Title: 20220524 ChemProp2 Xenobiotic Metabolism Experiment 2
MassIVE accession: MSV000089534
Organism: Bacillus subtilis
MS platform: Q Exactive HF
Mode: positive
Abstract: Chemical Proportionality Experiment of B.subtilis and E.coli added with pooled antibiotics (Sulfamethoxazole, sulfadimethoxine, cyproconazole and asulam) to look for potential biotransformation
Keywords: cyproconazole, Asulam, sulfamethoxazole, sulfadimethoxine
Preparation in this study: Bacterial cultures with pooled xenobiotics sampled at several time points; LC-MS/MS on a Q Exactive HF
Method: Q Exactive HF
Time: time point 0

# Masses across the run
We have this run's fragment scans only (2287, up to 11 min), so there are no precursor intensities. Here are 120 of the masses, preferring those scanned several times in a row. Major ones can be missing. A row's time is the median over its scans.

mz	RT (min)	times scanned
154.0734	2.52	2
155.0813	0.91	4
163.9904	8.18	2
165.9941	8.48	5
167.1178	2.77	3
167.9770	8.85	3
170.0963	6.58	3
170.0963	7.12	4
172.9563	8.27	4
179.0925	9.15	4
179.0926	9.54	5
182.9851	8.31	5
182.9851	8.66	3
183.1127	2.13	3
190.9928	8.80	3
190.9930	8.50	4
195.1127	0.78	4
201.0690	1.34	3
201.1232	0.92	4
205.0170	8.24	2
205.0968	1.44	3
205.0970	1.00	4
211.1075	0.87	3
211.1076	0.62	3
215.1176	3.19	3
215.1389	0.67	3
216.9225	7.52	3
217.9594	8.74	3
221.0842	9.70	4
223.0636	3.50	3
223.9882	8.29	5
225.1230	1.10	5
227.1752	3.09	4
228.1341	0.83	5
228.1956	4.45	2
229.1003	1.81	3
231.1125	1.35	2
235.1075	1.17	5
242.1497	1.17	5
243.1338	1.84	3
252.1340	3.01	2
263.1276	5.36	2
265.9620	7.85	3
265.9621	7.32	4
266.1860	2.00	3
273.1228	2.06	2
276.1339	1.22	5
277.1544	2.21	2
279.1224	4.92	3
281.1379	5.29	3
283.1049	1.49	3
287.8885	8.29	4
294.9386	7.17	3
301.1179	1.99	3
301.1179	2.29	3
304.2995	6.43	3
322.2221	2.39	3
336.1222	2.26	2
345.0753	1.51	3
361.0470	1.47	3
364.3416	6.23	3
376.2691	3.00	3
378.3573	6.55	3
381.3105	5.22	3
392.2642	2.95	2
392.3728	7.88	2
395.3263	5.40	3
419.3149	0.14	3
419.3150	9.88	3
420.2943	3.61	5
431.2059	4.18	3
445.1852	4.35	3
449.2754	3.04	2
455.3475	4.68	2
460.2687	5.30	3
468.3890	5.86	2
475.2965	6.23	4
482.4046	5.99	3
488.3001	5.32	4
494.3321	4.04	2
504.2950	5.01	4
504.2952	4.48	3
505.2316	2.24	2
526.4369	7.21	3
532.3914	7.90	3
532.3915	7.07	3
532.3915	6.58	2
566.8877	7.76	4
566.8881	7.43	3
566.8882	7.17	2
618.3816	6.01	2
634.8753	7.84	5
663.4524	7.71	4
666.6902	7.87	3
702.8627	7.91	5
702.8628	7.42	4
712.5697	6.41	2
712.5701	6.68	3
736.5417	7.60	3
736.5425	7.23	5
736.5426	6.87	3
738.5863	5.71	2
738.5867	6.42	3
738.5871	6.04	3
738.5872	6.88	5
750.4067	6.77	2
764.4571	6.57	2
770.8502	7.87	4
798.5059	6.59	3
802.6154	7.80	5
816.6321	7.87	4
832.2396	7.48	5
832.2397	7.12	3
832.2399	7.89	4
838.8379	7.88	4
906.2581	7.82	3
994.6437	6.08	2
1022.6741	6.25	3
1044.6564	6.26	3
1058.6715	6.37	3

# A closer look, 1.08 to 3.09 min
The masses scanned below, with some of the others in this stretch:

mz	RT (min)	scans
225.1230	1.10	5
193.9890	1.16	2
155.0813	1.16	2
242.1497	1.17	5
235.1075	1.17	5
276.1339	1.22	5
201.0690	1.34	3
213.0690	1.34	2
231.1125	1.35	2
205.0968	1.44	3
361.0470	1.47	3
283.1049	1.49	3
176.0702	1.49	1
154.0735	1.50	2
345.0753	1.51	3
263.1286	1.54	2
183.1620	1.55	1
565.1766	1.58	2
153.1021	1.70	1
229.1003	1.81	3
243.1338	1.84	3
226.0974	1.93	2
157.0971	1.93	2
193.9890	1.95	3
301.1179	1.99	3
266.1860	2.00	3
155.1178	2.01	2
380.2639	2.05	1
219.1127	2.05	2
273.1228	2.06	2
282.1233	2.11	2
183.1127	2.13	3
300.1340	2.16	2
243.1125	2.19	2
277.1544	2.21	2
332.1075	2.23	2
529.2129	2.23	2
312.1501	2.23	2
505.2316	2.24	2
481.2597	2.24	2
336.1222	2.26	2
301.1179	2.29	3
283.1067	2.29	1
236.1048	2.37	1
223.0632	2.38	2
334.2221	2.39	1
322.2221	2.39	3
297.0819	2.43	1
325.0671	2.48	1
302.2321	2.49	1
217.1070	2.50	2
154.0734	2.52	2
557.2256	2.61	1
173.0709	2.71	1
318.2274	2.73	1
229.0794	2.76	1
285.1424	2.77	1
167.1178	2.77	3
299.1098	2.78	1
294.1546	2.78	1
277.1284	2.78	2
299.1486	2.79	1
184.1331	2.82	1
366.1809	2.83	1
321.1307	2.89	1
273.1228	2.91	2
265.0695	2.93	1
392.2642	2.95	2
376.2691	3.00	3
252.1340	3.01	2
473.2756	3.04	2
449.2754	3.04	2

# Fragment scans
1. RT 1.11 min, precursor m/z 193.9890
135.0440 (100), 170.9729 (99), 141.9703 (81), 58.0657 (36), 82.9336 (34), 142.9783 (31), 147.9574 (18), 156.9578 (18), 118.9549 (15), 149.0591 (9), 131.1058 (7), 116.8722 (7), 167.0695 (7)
Likely inorganic or metal-containing ion. Confidence 0.80.

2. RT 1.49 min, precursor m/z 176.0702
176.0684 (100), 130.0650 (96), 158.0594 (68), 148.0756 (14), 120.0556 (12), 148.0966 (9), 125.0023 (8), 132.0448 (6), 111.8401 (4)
Neutral losses: H2O to 158.0594, CO to 148.0756, CH2O2 to 130.0650. Candidate ion formulas, none certain: C10H10NO2+, score 0.91. Top candidate: [M+H]+ of C10H9NO2. Under C10H10NO2+: fragment formulas: 158.0594 C10H8NO+, 148.0756 C9H10NO+, 132.0448 C8H6NO+, 130.0650 C9H8N+. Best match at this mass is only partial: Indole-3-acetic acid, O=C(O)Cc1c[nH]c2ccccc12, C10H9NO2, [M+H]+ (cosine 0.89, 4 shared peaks).

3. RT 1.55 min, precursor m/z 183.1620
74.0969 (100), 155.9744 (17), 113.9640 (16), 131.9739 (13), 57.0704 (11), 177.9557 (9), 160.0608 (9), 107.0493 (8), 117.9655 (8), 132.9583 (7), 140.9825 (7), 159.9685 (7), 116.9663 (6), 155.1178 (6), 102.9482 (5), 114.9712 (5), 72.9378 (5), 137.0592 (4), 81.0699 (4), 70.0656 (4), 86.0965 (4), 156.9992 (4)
No confident formula. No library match.

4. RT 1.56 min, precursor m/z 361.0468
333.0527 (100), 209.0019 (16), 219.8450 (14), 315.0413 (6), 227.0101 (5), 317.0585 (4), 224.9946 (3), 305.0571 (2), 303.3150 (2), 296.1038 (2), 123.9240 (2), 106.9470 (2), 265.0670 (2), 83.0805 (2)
Neutral losses: CO to 333.0527. Candidate ion formulas, none certain: C18H14ClO6+, score 0.37. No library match.

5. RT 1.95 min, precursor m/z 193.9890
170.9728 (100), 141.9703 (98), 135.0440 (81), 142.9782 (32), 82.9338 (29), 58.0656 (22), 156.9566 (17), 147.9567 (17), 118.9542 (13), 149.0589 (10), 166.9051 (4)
Likely inorganic or metal-containing ion. Confidence 0.80.

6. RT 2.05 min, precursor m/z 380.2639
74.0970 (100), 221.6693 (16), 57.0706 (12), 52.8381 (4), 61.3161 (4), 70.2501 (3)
Best ion formula, uncertain: C18H38NO7+. Confidence 0.68.
Peaks: 57.0706: C4H9+; 74.0970: C4H12N+

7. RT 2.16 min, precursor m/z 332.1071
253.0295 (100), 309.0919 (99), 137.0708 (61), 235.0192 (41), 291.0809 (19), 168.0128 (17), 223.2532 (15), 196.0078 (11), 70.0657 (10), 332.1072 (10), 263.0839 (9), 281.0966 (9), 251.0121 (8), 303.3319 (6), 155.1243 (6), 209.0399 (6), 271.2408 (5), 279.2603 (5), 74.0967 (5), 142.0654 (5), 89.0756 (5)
By mass alone: 142.0654 C10H8N+, 137.0708 C7H9N2O+, 74.0967 C4H12N+. No confident formula. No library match.

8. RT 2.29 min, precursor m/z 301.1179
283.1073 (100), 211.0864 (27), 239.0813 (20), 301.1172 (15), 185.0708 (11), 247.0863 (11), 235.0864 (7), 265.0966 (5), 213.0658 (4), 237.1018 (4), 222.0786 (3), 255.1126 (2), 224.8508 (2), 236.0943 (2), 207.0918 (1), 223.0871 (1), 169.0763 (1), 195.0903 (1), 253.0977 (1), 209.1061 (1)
Tentatively 3,4,5-trihydroxy-1-(9H-pyrido[3,4-b]indol-1-yl)pentan-1-one, O=C(CC(O)C(O)CO)c1nccc2c1[nH]c1ccccc12 (C16H16N2O4, [M+H]+). Confidence 0.64.
Possible structures for C16H16N2O4 [M+H]+ (probability): 3,4,5-trihydroxy-1-(9H-pyrido[3,4-b]indol-1-yl)pentan-1-one, O=C(CC(O)C(O)CO)c1nccc2c1[nH]c1ccccc12 0.64; 3,4,5-trihydroxy-2-(9H-pyrido[3,4-b]indol-1-yl)pentanal, O=CC(c1nccc2c1[nH]c1ccccc12)C(O)C(O)CO 0.03; not listed 0.33
Peaks: 185.0708: C11H9N2O+; 211.0864: C13H11N2O+ loss of C3H6O3; 213.0658: C12H9N2O2+ loss of C4H8O2; 235.0864: C15H11N2O+; 239.0813: C14H11N2O2+ loss of C2H6O2; 247.0863: C16H11N2O+ loss of 3 H2O; 265.0966: C16H13N2O2+ loss of 2 H2O; 283.1073: C16H15N2O3+ loss of H2O; 301.1172: precursor

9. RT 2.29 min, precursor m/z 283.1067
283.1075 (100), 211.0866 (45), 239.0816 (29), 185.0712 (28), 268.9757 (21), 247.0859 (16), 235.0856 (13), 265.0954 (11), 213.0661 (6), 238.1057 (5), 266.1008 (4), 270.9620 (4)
Comes out with scan 8, and together they fit one molecule, C16H16N2O4, as [M+H]+ there and [M+H-H2O]+ here. The ion is then C16H15N2O3+.
Peaks: 185.0712: C11H9N2O+ loss of C5H6O2; 211.0866: C13H11N2O+ loss of C3H4O2; 213.0661: C12H9N2O2+ loss of C4H6O; 239.0816: C14H11N2O2+ loss of C2H4O; 247.0859: C16H11N2O+ loss of 2 H2O; 283.1075: precursor

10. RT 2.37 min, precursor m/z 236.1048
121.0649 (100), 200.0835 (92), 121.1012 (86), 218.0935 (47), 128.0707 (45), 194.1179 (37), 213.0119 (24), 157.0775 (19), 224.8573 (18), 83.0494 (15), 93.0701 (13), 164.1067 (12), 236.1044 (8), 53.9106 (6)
Neutral losses: H2O to 218.0935, 2 H2O to 200.0835. By mass alone: 128.0707 C6H10NO2+, 121.1012 C9H13+, 121.0649 C8H9O+, 93.0701 C7H9+, 83.0494 C5H7O+. No confident formula. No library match.

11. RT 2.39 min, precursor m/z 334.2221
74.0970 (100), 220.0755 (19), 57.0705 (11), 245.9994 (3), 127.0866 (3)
Best ion formula, uncertain: C16H32NO6+. Confidence 0.68.
Peaks: 57.0705: C4H9+; 74.0970: C4H12N+

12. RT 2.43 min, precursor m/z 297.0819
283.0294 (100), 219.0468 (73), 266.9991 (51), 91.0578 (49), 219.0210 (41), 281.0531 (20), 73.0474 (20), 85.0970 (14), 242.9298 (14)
Likely iron adduct ion: FeC10H25O4S+. Confidence 0.68.

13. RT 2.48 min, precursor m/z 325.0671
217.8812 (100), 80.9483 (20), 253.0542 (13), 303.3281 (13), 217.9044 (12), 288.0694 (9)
Likely inorganic or metal-containing ion. Confidence 0.65.

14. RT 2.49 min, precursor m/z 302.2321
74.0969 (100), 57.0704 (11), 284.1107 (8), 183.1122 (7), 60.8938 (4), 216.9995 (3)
Best ion formula, uncertain: C16H32NO4+. Confidence 0.87.
Peaks: 57.0704: C4H9+; 74.0969: C4H12N+

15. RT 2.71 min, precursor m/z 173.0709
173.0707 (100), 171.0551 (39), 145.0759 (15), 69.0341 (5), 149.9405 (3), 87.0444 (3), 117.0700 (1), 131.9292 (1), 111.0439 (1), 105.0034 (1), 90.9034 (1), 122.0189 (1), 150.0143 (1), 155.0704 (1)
Best ion formula, uncertain: C10H9N2O+.

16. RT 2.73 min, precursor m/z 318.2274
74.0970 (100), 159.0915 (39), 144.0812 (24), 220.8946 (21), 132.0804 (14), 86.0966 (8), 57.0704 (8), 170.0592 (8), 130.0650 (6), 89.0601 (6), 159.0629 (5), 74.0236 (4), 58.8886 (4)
By mass alone: 159.0915 C10H11N2+, 89.0601 C4H9O2+, 86.0966 C5H12N+. Possible markers: 159.0915 (tryptophan immonium). No confident formula. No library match.

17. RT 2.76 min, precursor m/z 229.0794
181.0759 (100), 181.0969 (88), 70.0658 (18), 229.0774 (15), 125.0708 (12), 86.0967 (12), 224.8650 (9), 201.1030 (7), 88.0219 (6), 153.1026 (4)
Neutral losses: CH4S to 181.0759. No confident formula. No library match.

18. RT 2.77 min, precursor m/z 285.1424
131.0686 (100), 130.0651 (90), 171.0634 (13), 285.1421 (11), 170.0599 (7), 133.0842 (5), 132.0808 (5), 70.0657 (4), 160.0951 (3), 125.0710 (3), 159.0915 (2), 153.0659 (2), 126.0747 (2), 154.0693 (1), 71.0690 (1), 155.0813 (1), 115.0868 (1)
[M+H]+ of C16H17N3O2: cyclo(L-Trp-L-Pro), O=C1NC(Cc2c[nH]c3ccccc23)C(=O)N2CCCC12, or an isomer much like it. The selected precursor is its M+1 isotope peak. Confidence 0.91.

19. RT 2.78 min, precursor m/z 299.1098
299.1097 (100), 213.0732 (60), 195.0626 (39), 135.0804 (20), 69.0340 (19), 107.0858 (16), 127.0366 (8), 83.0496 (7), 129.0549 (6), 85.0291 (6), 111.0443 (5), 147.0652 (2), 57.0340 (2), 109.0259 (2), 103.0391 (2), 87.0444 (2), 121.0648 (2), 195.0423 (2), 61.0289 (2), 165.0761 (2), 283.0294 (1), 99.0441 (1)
Likely 3R-[3R-(3R-Hydroxybutyryloxy)-butyryloxy)buteric acid, CC(O)CC(=O)OC(C)CC(=O)OC(C)CC(=O)O (C12H20O7, [M+Na]+). Confidence 0.71.
Possible structures for C12H20O7 [M+Na]+ (probability): 3R-[3R-(3R-Hydroxybutyryloxy)-butyryloxy)buteric acid, CC(O)CC(=O)OC(C)CC(=O)OC(C)CC(=O)O 0.71; not listed 0.29
Peaks: 69.0340: C4H5O+; 83.0496: C5H7O+; 85.0291: C4H5O2+; 107.0858: C8H11+; 111.0443: C6H7O2+; 127.0366: C4H8NaO3+; 129.0549: C6H9O3+; 135.0804: C9H11O+; 147.0652: C6H11O4+ (*CC(=O)OC(C)CC(=O)O); 195.0626: C8H12NaO4+; 213.0732: C8H14NaO5+ loss of C4H6O2; 299.1097: precursor

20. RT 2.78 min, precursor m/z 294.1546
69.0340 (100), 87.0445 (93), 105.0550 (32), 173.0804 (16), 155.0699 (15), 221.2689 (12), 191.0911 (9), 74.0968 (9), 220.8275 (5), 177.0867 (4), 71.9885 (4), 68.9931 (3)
Elutes with scan 19, and the two masses fit one molecule, C12H20O7, as [M+Na]+ there and [M+NH4]+ here. Tentatively 3R-[3R-(3R-Hydroxybutyryloxy)-butyryloxy)buteric acid, CC(O)CC(=O)OC(C)CC(=O)OC(C)CC(=O)O (C12H20O7, [M+NH4]+). Confidence 0.70.
Possible structures for C12H20O7 [M+NH4]+ (probability): 3R-[3R-(3R-Hydroxybutyryloxy)-butyryloxy)buteric acid, CC(O)CC(=O)OC(C)CC(=O)OC(C)CC(=O)O 0.70; 2-[3-(4-hydroxybutanoyloxy)butanoyloxy]butanoic acid, CCC(OC(=O)CC(C)OC(=O)CCCO)C(=O)O 0.04; not listed 0.26
Peaks: 69.0340: C4H5O+; 87.0445: C4H7O2+; 105.0550: C4H9O3+; 155.0699: C8H11O3+; 173.0804: C8H13O4+; 191.0911: C8H15O5+

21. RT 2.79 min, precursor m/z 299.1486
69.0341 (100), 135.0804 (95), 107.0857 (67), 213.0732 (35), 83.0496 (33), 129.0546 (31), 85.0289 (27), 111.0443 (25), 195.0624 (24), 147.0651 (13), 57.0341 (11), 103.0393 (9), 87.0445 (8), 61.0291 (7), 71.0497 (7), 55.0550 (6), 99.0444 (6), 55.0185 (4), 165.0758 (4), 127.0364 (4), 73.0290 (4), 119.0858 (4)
Best ion formula, uncertain: C15H23O6+. Confidence 0.73.
Peaks: 55.0185: C3H3O+; 55.0550: C4H7+; 57.0341: C3H5O+; 61.0291: C2H5O2+; 69.0341: C4H5O+; 71.0497: C4H7O+; 73.0290: C3H5O2+; 83.0496: C5H7O+; 85.0289: C4H5O2+; 87.0445: C4H7O2+; 99.0444: C5H7O2+; 103.0393: C4H7O3+; 107.0857: C8H11+; 111.0443: C6H7O2+; 129.0546: C6H9O3+; 135.0804: C9H11O+; 147.0651: C6H11O4+; 165.0758: C6H13O5+

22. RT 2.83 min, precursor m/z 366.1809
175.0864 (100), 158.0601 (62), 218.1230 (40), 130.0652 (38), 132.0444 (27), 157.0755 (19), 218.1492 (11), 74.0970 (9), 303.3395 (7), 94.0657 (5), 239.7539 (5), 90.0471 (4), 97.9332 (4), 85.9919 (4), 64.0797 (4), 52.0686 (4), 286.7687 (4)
Best ion formula, uncertain: C21H24N3O3+. Confidence 0.65.
Peaks: 74.0970: C4H12N+; 94.0657: C6H8N+; 130.0652: C9H8N+; 132.0444: C8H6NO+; 157.0755: C10H9N2+; 158.0601: C10H8NO+; 175.0864: C10H11N2O+

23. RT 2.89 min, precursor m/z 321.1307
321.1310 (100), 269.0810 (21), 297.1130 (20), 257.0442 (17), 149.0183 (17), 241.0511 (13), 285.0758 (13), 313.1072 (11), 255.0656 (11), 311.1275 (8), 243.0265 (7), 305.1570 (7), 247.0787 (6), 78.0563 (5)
Best ion formula, uncertain: C15H22NaO6+. This ion alone may not settle the call.

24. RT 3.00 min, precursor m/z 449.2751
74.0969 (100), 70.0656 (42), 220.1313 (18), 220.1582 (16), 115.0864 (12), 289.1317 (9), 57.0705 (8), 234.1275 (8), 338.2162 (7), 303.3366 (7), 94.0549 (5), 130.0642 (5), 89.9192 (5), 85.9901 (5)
By mass alone: 115.0864 C5H11N2O+, 70.0656 C4H8N+. Possible markers: 70.0656 (proline immonium). No confident formula. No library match.

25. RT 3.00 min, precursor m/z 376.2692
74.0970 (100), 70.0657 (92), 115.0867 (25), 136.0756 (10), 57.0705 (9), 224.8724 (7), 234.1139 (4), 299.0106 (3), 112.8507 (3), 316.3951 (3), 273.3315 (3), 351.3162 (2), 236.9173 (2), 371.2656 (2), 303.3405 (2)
By mass alone: 136.0756 C8H10NO+, 115.0867 C5H11N2O+. No confident formula. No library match.

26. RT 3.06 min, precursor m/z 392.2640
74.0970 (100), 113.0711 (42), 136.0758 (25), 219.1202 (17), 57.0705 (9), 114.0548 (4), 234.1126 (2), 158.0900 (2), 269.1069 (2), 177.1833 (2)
By mass alone: 136.0758 C8H10NO+, 113.0711 C5H9N2O+. Possible markers: 136.0758 (tyrosine immonium). No confident formula. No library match.

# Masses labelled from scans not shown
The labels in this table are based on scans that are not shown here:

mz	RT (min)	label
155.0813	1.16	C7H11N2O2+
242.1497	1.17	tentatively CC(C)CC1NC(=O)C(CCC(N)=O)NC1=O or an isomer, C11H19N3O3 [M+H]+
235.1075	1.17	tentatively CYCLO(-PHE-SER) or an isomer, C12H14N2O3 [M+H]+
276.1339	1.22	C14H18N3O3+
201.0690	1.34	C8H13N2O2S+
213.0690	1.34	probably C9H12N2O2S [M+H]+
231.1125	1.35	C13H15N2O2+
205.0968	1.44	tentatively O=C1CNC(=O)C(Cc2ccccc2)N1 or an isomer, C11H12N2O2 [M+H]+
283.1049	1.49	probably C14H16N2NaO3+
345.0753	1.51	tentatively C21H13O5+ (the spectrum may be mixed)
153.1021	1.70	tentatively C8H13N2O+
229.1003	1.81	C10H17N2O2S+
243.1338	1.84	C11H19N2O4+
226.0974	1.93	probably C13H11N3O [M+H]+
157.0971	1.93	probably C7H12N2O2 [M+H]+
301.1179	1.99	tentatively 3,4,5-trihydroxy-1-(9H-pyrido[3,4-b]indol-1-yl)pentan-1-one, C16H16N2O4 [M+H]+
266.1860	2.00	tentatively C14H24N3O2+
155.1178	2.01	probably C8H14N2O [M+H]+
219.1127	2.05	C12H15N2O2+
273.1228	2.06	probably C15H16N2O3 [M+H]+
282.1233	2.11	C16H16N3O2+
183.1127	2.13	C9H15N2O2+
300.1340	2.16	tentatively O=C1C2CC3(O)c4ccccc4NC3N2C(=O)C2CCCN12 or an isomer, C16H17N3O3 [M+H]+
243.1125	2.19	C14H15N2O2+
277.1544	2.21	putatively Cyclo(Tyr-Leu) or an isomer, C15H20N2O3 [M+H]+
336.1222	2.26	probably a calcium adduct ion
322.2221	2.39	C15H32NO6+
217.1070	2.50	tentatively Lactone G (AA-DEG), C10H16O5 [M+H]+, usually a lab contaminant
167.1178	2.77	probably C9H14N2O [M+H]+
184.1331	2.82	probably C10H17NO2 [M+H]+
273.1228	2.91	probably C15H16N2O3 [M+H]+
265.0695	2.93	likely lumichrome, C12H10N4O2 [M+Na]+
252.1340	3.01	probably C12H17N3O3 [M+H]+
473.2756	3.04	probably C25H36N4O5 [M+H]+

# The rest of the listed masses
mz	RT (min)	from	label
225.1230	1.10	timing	probably [M+H-NH3]+ of the molecule that gives 242.1497 (tentatively CC(C)CC1NC(=O)C(CCC(N)=O)NC1=O or an isomer)
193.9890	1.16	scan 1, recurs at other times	probably an inorganic or metal-containing ion (perhaps background, or a peak's tail)
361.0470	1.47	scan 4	unlabelled
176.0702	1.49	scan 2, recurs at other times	unlabelled (perhaps background, or a peak's tail)
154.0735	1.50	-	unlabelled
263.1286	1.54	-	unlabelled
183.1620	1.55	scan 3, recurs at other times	unlabelled (perhaps background, or a peak's tail)
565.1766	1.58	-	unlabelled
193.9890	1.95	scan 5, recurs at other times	probably an inorganic or metal-containing ion (perhaps background, or a peak's tail)
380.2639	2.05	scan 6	tentatively C18H38NO7+
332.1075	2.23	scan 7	unlabelled
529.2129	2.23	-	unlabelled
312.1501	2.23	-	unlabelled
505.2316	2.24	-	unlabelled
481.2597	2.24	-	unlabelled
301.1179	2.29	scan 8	tentatively 3,4,5-trihydroxy-1-(9H-pyrido[3,4-b]indol-1-yl)pentan-1-one, C16H16N2O4 [M+H]+
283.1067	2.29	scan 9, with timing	probably [M+H-H2O]+ of the molecule that gives 301.1179 (C16H16N2O4)
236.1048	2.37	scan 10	unlabelled
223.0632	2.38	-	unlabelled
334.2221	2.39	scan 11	tentatively C16H32NO6+
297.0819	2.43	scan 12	probably an iron adduct ion
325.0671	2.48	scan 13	probably an inorganic or metal-containing ion
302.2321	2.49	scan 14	tentatively C16H32NO4+
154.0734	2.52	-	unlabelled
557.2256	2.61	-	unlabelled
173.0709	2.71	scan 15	tentatively C10H9N2O+
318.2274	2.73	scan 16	unlabelled
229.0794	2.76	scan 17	unlabelled
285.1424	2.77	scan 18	perhaps an isotope peak of C16H18N3O2+
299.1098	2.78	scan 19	likely 3R-[3R-(3R-Hydroxybutyryloxy)-butyryloxy)buteric acid, C12H20O7 [M+Na]+
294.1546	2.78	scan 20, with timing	probably [M+NH4]+ of the molecule that gives 299.1098 (C12H20O7)
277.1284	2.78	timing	probably [M+H]+ of the molecule that gives 299.1098 (C12H20O7)
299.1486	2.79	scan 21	tentatively C15H23O6+
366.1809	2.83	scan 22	tentatively C21H24N3O3+
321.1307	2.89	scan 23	tentatively C15H22NaO6+
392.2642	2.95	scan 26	unlabelled
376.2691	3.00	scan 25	unlabelled
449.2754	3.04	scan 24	unlabelled

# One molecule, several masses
- At 1.17 min, 2 masses probably come from one molecule, tentatively CC(C)CC1NC(=O)C(CCC(N)=O)NC1=O or an isomer (C11H19N3O3): 242.1497 [M+H]+ and 225.1230 [M+H-NH3]+.
- At 2.29 min, 2 masses probably come from one molecule, tentatively 3,4,5-trihydroxy-1-(9H-pyrido[3,4-b]indol-1-yl)pentan-1-one (C16H16N2O4): 301.1179 [M+H]+ and 283.1067 [M+H-H2O]+.
- At 2.78 min, 3 masses probably come from one molecule, likely 3R-[3R-(3R-Hydroxybutyryloxy)-butyryloxy)buteric acid (C12H20O7): 299.1098 [M+Na]+, 277.1284 [M+H]+ and 294.1546 [M+NH4]+.